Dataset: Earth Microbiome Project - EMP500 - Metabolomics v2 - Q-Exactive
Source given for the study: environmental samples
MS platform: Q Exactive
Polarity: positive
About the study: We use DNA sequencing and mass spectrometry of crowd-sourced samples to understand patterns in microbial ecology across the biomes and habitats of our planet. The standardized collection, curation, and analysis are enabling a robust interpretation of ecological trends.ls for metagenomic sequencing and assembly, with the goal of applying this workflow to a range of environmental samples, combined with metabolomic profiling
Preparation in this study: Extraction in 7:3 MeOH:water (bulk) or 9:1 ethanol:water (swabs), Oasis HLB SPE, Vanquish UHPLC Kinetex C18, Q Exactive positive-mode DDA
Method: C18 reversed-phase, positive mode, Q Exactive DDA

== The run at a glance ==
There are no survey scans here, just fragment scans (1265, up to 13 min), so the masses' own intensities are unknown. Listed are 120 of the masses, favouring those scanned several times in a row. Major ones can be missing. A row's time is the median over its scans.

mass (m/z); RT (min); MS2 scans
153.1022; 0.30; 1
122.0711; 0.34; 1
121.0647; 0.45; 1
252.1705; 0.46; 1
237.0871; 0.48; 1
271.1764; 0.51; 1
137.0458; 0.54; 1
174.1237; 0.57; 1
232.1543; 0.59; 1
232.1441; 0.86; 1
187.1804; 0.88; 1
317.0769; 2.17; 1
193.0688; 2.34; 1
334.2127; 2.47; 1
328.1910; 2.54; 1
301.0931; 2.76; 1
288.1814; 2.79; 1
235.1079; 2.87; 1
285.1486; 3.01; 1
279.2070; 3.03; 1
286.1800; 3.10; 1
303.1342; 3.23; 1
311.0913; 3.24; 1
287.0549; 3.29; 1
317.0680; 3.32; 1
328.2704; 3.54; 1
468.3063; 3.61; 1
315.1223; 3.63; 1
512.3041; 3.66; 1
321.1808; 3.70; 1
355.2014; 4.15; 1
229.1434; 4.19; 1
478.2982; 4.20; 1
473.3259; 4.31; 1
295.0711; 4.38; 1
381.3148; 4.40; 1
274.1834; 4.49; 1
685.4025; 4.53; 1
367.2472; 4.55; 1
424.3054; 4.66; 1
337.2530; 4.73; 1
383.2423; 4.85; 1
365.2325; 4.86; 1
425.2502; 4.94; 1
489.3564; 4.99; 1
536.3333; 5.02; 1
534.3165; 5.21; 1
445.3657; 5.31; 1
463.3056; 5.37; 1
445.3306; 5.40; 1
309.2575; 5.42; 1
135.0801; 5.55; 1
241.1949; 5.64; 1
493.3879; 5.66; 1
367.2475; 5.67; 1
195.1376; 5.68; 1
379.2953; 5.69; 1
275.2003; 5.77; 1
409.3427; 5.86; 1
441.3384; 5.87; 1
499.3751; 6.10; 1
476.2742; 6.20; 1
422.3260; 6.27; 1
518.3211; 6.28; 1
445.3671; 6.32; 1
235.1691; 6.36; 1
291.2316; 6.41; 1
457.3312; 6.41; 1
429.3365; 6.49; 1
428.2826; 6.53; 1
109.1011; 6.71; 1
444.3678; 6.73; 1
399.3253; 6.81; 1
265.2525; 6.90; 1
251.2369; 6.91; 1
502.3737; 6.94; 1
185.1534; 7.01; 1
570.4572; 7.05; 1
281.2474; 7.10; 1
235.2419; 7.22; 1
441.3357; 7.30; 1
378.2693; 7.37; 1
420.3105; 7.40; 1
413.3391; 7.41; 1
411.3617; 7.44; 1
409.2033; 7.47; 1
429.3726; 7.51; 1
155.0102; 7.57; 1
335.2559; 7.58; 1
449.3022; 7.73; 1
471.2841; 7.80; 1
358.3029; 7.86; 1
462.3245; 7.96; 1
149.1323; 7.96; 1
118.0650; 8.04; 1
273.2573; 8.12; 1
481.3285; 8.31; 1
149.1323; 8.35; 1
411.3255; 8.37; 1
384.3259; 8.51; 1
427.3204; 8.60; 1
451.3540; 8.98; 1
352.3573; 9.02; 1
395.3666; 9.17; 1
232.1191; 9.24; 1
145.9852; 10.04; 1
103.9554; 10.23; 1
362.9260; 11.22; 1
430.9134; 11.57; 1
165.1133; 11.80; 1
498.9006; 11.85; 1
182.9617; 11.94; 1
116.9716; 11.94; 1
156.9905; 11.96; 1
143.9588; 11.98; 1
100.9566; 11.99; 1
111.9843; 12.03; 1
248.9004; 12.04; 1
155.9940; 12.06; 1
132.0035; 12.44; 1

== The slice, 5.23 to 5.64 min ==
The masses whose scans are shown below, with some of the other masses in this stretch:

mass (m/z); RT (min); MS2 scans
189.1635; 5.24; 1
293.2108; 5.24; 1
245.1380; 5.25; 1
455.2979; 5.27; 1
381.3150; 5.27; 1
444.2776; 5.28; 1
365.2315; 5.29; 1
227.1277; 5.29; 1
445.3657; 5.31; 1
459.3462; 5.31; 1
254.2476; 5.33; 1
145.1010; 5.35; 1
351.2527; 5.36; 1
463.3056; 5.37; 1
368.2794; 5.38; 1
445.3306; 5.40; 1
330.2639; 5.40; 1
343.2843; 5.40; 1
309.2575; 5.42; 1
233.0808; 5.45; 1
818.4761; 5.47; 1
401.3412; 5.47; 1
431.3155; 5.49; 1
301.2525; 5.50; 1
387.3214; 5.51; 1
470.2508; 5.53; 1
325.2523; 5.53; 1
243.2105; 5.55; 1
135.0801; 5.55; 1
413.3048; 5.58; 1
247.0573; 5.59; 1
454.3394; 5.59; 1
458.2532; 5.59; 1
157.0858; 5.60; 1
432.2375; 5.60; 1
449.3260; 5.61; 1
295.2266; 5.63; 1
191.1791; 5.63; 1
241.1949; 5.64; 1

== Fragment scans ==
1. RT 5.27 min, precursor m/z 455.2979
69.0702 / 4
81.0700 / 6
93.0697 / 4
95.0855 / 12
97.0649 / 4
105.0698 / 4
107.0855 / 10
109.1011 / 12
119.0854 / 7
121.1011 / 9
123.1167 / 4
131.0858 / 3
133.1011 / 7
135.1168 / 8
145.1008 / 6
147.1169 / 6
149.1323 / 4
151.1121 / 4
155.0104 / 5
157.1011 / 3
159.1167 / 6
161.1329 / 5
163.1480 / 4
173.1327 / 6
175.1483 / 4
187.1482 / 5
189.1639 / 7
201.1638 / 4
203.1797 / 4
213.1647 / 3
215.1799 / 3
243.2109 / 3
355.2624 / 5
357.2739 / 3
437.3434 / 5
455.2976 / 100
Formula candidates: C23H44NaO7+, score 0.11. Small ions: 173.1327 C13H17+, 163.1480 C12H19+, 161.1329 C12H17+, 159.1167 C12H15+, 157.1011 C12H13+, 151.1121 C10H15O+, 149.1323 C11H17+, 147.1169 C11H15+, 145.1008 C11H13+, 133.1011 C10H13+, 131.0858 C10H11+, 123.1167 C9H15+, 119.0854 C9H11+, 109.1011 C8H13+, 107.0855 C8H11+, 105.0698 C8H9+, 97.0649 C6H9O+, 95.0855 C7H11+, 93.0697 C7H9+, 81.0700 C6H9+, 69.0702 C5H9+.

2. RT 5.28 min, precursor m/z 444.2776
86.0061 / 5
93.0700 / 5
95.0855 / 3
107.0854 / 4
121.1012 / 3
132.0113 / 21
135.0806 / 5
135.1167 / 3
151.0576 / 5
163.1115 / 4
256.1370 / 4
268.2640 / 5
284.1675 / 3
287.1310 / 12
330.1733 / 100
Best formula C23H41NO5S as [M+H]+; not identified further.
Peak formulas, by exact mass:
- 86.0061 = C3H4NS+
- 93.0700 = C7H9+
- 132.0113 = C4H6NO2S+
- 135.0806 = C9H11O+
- 151.0576 = C9H11S+
- 268.2640 = C17H34NO+
- 287.1310 = C14H23O4S+
- 330.1733 = C16H28NO4S+

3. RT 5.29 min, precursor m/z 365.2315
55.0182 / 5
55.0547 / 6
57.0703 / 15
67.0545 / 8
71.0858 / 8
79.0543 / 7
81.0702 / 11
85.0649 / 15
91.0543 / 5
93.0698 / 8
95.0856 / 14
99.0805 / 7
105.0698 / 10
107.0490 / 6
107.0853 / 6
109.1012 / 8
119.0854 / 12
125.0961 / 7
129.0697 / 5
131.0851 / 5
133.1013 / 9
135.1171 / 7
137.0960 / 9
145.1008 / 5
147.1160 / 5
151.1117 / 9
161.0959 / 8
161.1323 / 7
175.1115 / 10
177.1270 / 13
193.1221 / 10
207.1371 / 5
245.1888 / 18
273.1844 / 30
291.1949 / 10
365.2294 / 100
Small ions: 161.1323 C12H17+, 151.1117 C10H15O+, 145.1008 C11H13+, 137.0960 C9H13O+, 133.1013 C10H13+, 131.0851 C10H11+, 129.0697 C10H9+, 125.0961 C8H13O+, 119.0854 C9H11+, 109.1012 C8H13+, 107.0853 C8H11+, 107.0490 C7H7O+, 105.0698 C8H9+, 99.0805 C6H11O+, 95.0856 C7H11+, 93.0698 C7H9+, 91.0543 C7H7+, 85.0649 C5H9O+, 81.0702 C6H9+, 79.0543 C6H7+, 71.0858 C5H11+, 67.0545 C5H7+, 57.0703 C4H9+, 55.0182 C3H3O+.

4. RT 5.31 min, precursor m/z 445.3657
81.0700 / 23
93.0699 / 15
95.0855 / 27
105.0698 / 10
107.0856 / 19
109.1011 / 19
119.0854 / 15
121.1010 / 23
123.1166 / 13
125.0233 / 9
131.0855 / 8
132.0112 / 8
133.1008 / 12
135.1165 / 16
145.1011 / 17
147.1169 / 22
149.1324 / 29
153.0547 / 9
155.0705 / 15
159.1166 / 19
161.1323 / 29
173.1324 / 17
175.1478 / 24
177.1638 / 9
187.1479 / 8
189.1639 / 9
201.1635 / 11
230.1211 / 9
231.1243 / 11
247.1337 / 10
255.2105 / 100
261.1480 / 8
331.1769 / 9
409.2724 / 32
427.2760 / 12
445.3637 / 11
Ion formula probably C29H49O3+. Another ion of the same compound would help confirm this.
Peak formulas, by exact mass:
- 81.0700 = C6H9+
- 93.0699 = C7H9+
- 95.0855 = C7H11+
- 105.0698 = C8H9+
- 107.0856 = C8H11+
- 109.1011 = C8H13+
- 119.0854 = C9H11+
- 123.1166 = C9H15+
- 125.0233 = C6H5O3+
- 131.0855 = C10H11+
- 133.1008 = C10H13+
- 145.1011 = C11H13+
- 147.1169 = C11H15+
- 149.1324 = C11H17+
- 153.0547 = C8H9O3+
- 155.0705 = C8H11O3+
- 159.1166 = C12H15+
- 161.1323 = C12H17+
- 173.1324 = C13H17+
- 175.1478 = C13H19+
- 177.1638 = C13H21+
- 187.1479 = C14H19+
- 189.1639 = C14H21+
- 201.1635 = C15H21+
- 247.1337 = C15H19O3+
- 255.2105 = C19H27+
- 261.1480 = C16H21O3+
- 445.3637 = precursor

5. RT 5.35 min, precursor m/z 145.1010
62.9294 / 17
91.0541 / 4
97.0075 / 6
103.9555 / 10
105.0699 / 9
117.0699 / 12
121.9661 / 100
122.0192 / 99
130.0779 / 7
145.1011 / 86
Ion formula C11H13+; adduct and structure open. This scan alone may not settle the call. Some main peaks are unassigned, so the spectrum may be mixed.

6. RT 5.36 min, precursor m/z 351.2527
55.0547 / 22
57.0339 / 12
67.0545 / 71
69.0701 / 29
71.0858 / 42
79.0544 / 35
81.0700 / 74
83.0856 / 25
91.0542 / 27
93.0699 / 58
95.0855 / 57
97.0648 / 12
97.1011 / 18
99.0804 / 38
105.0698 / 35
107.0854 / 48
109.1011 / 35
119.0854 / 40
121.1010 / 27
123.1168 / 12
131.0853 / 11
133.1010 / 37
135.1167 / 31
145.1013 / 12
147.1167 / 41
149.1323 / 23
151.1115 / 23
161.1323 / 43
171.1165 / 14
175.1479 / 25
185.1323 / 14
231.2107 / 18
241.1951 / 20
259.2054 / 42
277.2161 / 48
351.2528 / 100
Tentatively the lipid MG 18:3;O (C21H36O5, [M+H-H2O]+).
Peak formulas, by exact mass:
- 55.0547 = C4H7+
- 57.0339 = C3H5O+
- 67.0545 = C5H7+
- 69.0701 = C5H9+
- 71.0858 = C5H11+
- 79.0544 = C6H7+
- 81.0700 = C6H9+
- 83.0856 = C6H11+
- 91.0542 = C7H7+
- 93.0699 = C7H9+
- 95.0855 = C7H11+
- 97.0648 = C6H9O+
- 97.1011 = C7H13+
- 99.0804 = C6H11O+
- 105.0698 = C8H9+
- 107.0854 = C8H11+
- 109.1011 = C8H13+
- 119.0854 = C9H11+
- 123.1168 = C9H15+
- 131.0853 = C10H11+
- 133.1010 = C10H13+
- 145.1013 = C11H13+
- 147.1167 = C11H15+
- 149.1323 = C11H17+
- 151.1115 = C10H15O+
- 161.1323 = C12H17+
- 171.1165 = C13H15+
- 175.1479 = C13H19+
- 185.1323 = C14H17+
- 231.2107 = C17H27+
- 241.1951 = C18H25+
- 259.2054 = C18H27O+
- 277.2161 = C18H29O2+
- 351.2528 = precursor

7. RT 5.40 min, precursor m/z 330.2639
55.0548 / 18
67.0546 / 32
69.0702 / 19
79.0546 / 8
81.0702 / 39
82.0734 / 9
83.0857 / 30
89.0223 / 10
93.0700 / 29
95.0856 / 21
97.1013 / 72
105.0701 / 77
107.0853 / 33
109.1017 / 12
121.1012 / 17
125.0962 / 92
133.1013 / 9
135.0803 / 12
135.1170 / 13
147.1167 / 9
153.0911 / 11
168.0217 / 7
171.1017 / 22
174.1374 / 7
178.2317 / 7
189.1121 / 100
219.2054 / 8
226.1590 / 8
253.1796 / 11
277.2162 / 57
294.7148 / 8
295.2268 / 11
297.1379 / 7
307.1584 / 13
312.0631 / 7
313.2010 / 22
C18H36NO4+; most likely C18H32O4 as [M+NH4]+. No structure assigned. Likely class: Fatty Acyls.
Possible structures for C18H32O4 [M+NH4]+ (probability):
- 9-[(Z)-non-2-enoxy]-9-oxononanoic acid, CCCCCCC=CCOC(=O)CCCCCCCC(=O)O: 49%
- none of these: 51%
Peak formulas, by exact mass:
- 55.0548 = C4H7+
- 67.0546 = C5H7+
- 69.0702 = C5H9+
- 79.0546 = C6H7+
- 81.0702 = C6H9+
- 83.0857 = C6H11+
- 89.0223 = C3H5O3+
- 93.0700 = C7H9+
- 95.0856 = C7H11+
- 97.1013 = C7H13+
- 105.0701 = C8H9+
- 107.0853 = C8H11+
- 109.1017 = C8H13+
- 125.0962 = C8H13O+
- 133.1013 = C10H13+
- 135.0803 = C9H11O+
- 147.1167 = C11H15+
- 153.0911 = C9H13O2+
- 171.1017 = C9H15O3+
- 189.1121 = C9H17O4+
- 253.1796 = C15H25O3+
- 277.2162 = C18H29O2+
- 295.2268 = C18H31O3+

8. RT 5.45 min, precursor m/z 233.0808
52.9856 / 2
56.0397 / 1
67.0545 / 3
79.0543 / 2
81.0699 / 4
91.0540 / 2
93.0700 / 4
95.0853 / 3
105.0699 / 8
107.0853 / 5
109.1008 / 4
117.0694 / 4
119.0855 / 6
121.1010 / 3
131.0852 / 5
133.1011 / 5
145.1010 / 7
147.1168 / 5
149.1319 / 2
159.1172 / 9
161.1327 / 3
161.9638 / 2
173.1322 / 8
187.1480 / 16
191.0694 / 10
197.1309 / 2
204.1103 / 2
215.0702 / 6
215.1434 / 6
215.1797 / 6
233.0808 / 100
Ion formula probably C13H13O4+.

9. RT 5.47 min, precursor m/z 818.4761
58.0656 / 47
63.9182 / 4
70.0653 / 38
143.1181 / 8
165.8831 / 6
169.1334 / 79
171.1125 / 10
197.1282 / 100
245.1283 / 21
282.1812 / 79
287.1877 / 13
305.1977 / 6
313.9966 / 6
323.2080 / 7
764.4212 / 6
Small ions: 171.1125 C8H15N2O2+, 169.1334 C9H17N2O+, 143.1181 C7H15N2O+, 70.0653 C4H8N+, 58.0656 C3H8N+.

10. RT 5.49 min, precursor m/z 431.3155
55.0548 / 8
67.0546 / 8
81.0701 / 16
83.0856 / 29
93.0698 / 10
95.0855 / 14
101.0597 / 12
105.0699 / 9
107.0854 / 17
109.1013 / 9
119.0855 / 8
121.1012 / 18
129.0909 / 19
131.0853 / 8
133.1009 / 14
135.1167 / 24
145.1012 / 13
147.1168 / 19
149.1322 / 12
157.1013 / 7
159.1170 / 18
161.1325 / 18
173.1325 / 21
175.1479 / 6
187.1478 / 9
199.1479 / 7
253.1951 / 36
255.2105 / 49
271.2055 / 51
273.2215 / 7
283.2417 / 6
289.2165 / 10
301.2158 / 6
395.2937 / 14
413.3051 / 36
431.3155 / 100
Level 3: related to the [M+H-2H2O]+ ion of Muricholic acid, CC(CCC(=O)O)C1CCC2C3C(O)C(O)C4CC(O)CCC4(C)C3CCC12C, with +C3H6O (+58.0419 Da). Ion formula C27H43O4+. The scaffold is a hypothesis.
Peak formulas, by exact mass:
- 55.0548 = C4H7+
- 67.0546 = C5H7+
- 81.0701 = C6H9+
- 83.0856 = C6H11+
- 93.0698 = C7H9+
- 95.0855 = C7H11+
- 101.0597 = C5H9O2+
- 105.0699 = C8H9+
- 107.0854 = C8H11+
- 109.1013 = C8H13+
- 119.0855 = C9H11+
- 131.0853 = C10H11+
- 133.1009 = C10H13+
- 145.1012 = C11H13+
- 147.1168 = C11H15+
- 149.1322 = C11H17+
- 157.1013 = C12H13+
- 159.1170 = C12H15+
- 161.1325 = C12H17+
- 173.1325 = C13H17+
- 175.1479 = C13H19+
- 187.1478 = C14H19+
- 199.1479 = C15H19+
- 255.2105 = C19H27+
- 271.2055 = C19H27O+
- 273.2215 = C19H29O+
- 395.2937 = C27H39O2+
- 413.3051 = C27H41O3+
- 431.3155 = precursor

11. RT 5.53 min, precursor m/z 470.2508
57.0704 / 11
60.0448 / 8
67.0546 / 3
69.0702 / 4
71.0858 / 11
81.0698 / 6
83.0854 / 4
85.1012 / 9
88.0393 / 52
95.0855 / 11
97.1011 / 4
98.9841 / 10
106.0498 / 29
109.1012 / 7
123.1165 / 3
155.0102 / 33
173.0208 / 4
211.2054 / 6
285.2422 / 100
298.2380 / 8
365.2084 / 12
Tentatively the lipid LPS 14:0 (C20H40NO9P, [M+H]+).
Peak formulas, by exact mass:
- 57.0704 = C4H9+
- 60.0448 = C2H6NO+
- 71.0858 = C5H11+
- 81.0698 = C6H9+
- 83.0854 = C6H11+
- 85.1012 = C6H13+
- 88.0393 = C3H6NO2+
- 95.0855 = C7H11+
- 98.9841 = H4O4P+
- 106.0498 = C3H8NO3+
- 109.1012 = C8H13+
- 155.0102 = C3H8O5P+
- 173.0208 = C3H10O6P+
- 211.2054 = C14H27O+
- 285.2422 = C17H33O3+
- 298.2380 = C17H32NO3+
- 365.2084 = C17H34O6P+

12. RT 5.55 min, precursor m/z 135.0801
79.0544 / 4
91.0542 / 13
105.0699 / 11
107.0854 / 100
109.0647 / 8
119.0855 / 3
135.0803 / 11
C9H11O+; most likely C9H10O as [M+H]+. No structure assigned. Likely class: Benzene and substituted derivatives.
Possible structures for C9H10O [M+H]+ (probability):
- 3,4-Dimethylbenzaldehyde, Cc1ccc(C=O)cc1C: 15%
- 2,4-Dimethylbenzaldehyde, Cc1ccc(C=O)c(C)c1: 7%
- 3,5-Dimethylbenzaldehyde, Cc1cc(C)cc(C=O)c1: 4%
- none of these: 74%
Peak formulas, by exact mass:
- 79.0544 = C6H7+
- 91.0542 = C7H7+
- 105.0699 = C8H9+
- 107.0854 = C8H11+
- 109.0647 = C7H9O+
- 135.0803 = precursor

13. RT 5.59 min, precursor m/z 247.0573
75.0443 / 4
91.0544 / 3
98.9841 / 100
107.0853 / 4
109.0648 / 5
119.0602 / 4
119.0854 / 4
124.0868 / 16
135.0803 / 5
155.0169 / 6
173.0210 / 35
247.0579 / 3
Ion formula probably C11H12NaO5+. Another ion of the same compound would help confirm this.
Peak formulas, by exact mass:
- 75.0443 = C3H7O2+
- 109.0648 = C7H9O+
- 135.0803 = C9H11O+
- 173.0210 = C8H6NaO3+
- 247.0579 = precursor

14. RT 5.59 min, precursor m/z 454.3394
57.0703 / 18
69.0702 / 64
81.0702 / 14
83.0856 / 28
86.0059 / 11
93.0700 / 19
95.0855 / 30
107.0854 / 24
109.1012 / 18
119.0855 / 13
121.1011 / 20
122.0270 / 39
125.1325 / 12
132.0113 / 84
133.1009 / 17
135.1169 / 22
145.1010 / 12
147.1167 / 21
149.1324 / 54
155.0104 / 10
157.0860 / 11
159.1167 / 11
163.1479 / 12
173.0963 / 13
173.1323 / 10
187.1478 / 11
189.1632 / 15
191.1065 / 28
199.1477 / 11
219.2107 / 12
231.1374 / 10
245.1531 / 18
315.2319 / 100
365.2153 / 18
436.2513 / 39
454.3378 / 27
Ion formula probably C30H45O3+. What was isolated is the M+1 isotope of that ion.

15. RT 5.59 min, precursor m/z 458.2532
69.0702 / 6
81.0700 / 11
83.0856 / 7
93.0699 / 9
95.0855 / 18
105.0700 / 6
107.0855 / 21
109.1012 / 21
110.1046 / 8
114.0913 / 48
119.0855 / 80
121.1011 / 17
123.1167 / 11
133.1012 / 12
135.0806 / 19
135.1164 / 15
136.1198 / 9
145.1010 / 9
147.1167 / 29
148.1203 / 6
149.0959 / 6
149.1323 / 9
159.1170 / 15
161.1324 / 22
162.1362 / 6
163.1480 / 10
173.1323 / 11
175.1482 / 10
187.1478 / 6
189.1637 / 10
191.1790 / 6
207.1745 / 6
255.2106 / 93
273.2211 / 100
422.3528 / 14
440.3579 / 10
Formula candidates: C26H36NO6+, score 0.80. Under C26H36NO6+: assigned product ions: 273.2211 C19H29O+, 255.2106 C19H27+, 207.1745 C14H23O+, 191.1790 C14H23+, 189.1637 C14H21+, 187.1478 C14H19+, 175.1482 C13H19+, 173.1323 C13H17+, 163.1480 C12H19+, 161.1324 C12H17+, 159.1170 C12H15+, 149.1323 C11H17+, 149.0959 C10H13O+, 147.1167 C11H15+, 145.1010 C11H13+, 135.0806 C9H11O+, 133.1012 C10H13+, 123.1167 C9H15+, 119.0855 C9H11+, 114.0913 C6H12NO+, 109.1012 C8H13+, 107.0855 C8H11+, 105.0700 C8H9+, 95.0855 C7H11+, 93.0699 C7H9+, 83.0856 C6H11+, 81.0700 C6H9+, 69.0702 C5H9+.

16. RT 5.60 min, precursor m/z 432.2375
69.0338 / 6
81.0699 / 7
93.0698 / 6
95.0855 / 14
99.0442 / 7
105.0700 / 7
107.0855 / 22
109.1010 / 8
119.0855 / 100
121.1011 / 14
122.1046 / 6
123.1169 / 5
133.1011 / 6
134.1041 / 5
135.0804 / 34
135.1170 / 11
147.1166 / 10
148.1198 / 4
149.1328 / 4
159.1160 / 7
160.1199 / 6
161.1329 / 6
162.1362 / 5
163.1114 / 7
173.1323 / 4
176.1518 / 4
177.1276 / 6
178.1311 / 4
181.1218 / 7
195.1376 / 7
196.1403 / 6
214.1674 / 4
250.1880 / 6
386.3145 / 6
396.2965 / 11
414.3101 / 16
Ion formula probably C24H34NO6+.
Peak formulas, by exact mass:
- 69.0338 = C4H5O+
- 81.0699 = C6H9+
- 93.0698 = C7H9+
- 95.0855 = C7H11+
- 99.0442 = C5H7O2+
- 105.0700 = C8H9+
- 107.0855 = C8H11+
- 109.1010 = C8H13+
- 119.0855 = C9H11+
- 123.1169 = C9H15+
- 133.1011 = C10H13+
- 135.0804 = C9H11O+
- 147.1166 = C11H15+
- 159.1160 = C12H15+
- 161.1329 = C12H17+
- 163.1114 = C11H15O+
- 173.1323 = C13H17+
- 177.1276 = C12H17O+
- 181.1218 = C11H17O2+
- 195.1376 = C12H19O2+

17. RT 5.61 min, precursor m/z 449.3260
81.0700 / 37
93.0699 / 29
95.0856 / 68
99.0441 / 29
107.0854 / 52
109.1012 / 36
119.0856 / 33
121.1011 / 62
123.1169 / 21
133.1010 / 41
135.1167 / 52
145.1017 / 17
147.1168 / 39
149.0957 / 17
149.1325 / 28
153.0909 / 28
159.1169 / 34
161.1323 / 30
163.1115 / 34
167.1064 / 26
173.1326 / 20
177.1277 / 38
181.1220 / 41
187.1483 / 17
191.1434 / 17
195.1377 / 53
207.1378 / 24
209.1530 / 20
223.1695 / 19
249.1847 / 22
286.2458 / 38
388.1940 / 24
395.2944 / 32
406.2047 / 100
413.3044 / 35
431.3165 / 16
Ion formula probably C27H45O5+.
Peak formulas, by exact mass:
- 81.0700 = C6H9+
- 93.0699 = C7H9+
- 95.0856 = C7H11+
- 99.0441 = C5H7O2+
- 107.0854 = C8H11+
- 109.1012 = C8H13+
- 119.0856 = C9H11+
- 123.1169 = C9H15+
- 133.1010 = C10H13+
- 145.1017 = C11H13+
- 147.1168 = C11H15+
- 149.0957 = C10H13O+
- 149.1325 = C11H17+
- 153.0909 = C9H13O2+
- 159.1169 = C12H15+
- 161.1323 = C12H17+
- 163.1115 = C11H15O+
- 167.1064 = C10H15O2+
- 173.1326 = C13H17+
- 177.1277 = C12H17O+
- 181.1220 = C11H17O2+
- 187.1483 = C14H19+
- 191.1434 = C13H19O+
- 195.1377 = C12H19O2+
- 207.1378 = C13H19O2+
- 209.1530 = C13H21O2+
- 223.1695 = C14H23O2+
- 249.1847 = C16H25O2+
- 395.2944 = C27H39O2+
- 413.3044 = C27H41O3+
- 431.3165 = C27H43O4+

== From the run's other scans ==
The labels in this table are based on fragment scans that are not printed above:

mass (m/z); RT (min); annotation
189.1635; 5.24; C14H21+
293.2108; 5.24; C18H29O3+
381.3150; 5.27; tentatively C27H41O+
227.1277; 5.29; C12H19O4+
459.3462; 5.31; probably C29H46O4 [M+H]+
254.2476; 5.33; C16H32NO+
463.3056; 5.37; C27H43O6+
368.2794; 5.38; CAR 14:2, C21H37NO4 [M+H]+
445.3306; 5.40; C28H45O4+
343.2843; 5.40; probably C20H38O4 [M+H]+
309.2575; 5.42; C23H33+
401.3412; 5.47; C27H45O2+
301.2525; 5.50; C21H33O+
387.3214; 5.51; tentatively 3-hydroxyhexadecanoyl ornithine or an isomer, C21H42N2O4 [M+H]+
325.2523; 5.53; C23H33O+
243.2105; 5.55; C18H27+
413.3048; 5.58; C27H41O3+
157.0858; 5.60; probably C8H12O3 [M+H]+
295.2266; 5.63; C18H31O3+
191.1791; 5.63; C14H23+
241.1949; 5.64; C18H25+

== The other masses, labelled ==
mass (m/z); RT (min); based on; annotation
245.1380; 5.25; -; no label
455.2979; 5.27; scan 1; no label
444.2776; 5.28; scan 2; probably C23H41NO5S [M+H]+
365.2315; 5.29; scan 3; no label
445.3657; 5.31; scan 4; tentatively C29H49O3+
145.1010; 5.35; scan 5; probably C11H13+ (the spectrum may be mixed)
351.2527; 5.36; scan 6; tentatively MG 18:3;O, C21H36O5 [M+H-H2O]+
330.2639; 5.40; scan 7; probably C18H32O4 [M+NH4]+
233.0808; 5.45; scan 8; tentatively C13H13O4+
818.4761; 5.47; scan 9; no label
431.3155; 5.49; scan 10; C27H43O4+
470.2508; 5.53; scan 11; tentatively LPS 14:0, C20H40NO9P [M+H]+
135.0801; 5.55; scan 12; probably C9H10O [M+H]+
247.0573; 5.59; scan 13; tentatively C11H12NaO5+
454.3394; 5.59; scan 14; perhaps an isotope peak of C30H45O3+
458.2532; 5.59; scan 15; no label
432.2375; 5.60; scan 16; tentatively C24H34NO6+
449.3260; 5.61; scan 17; tentatively C27H45O5+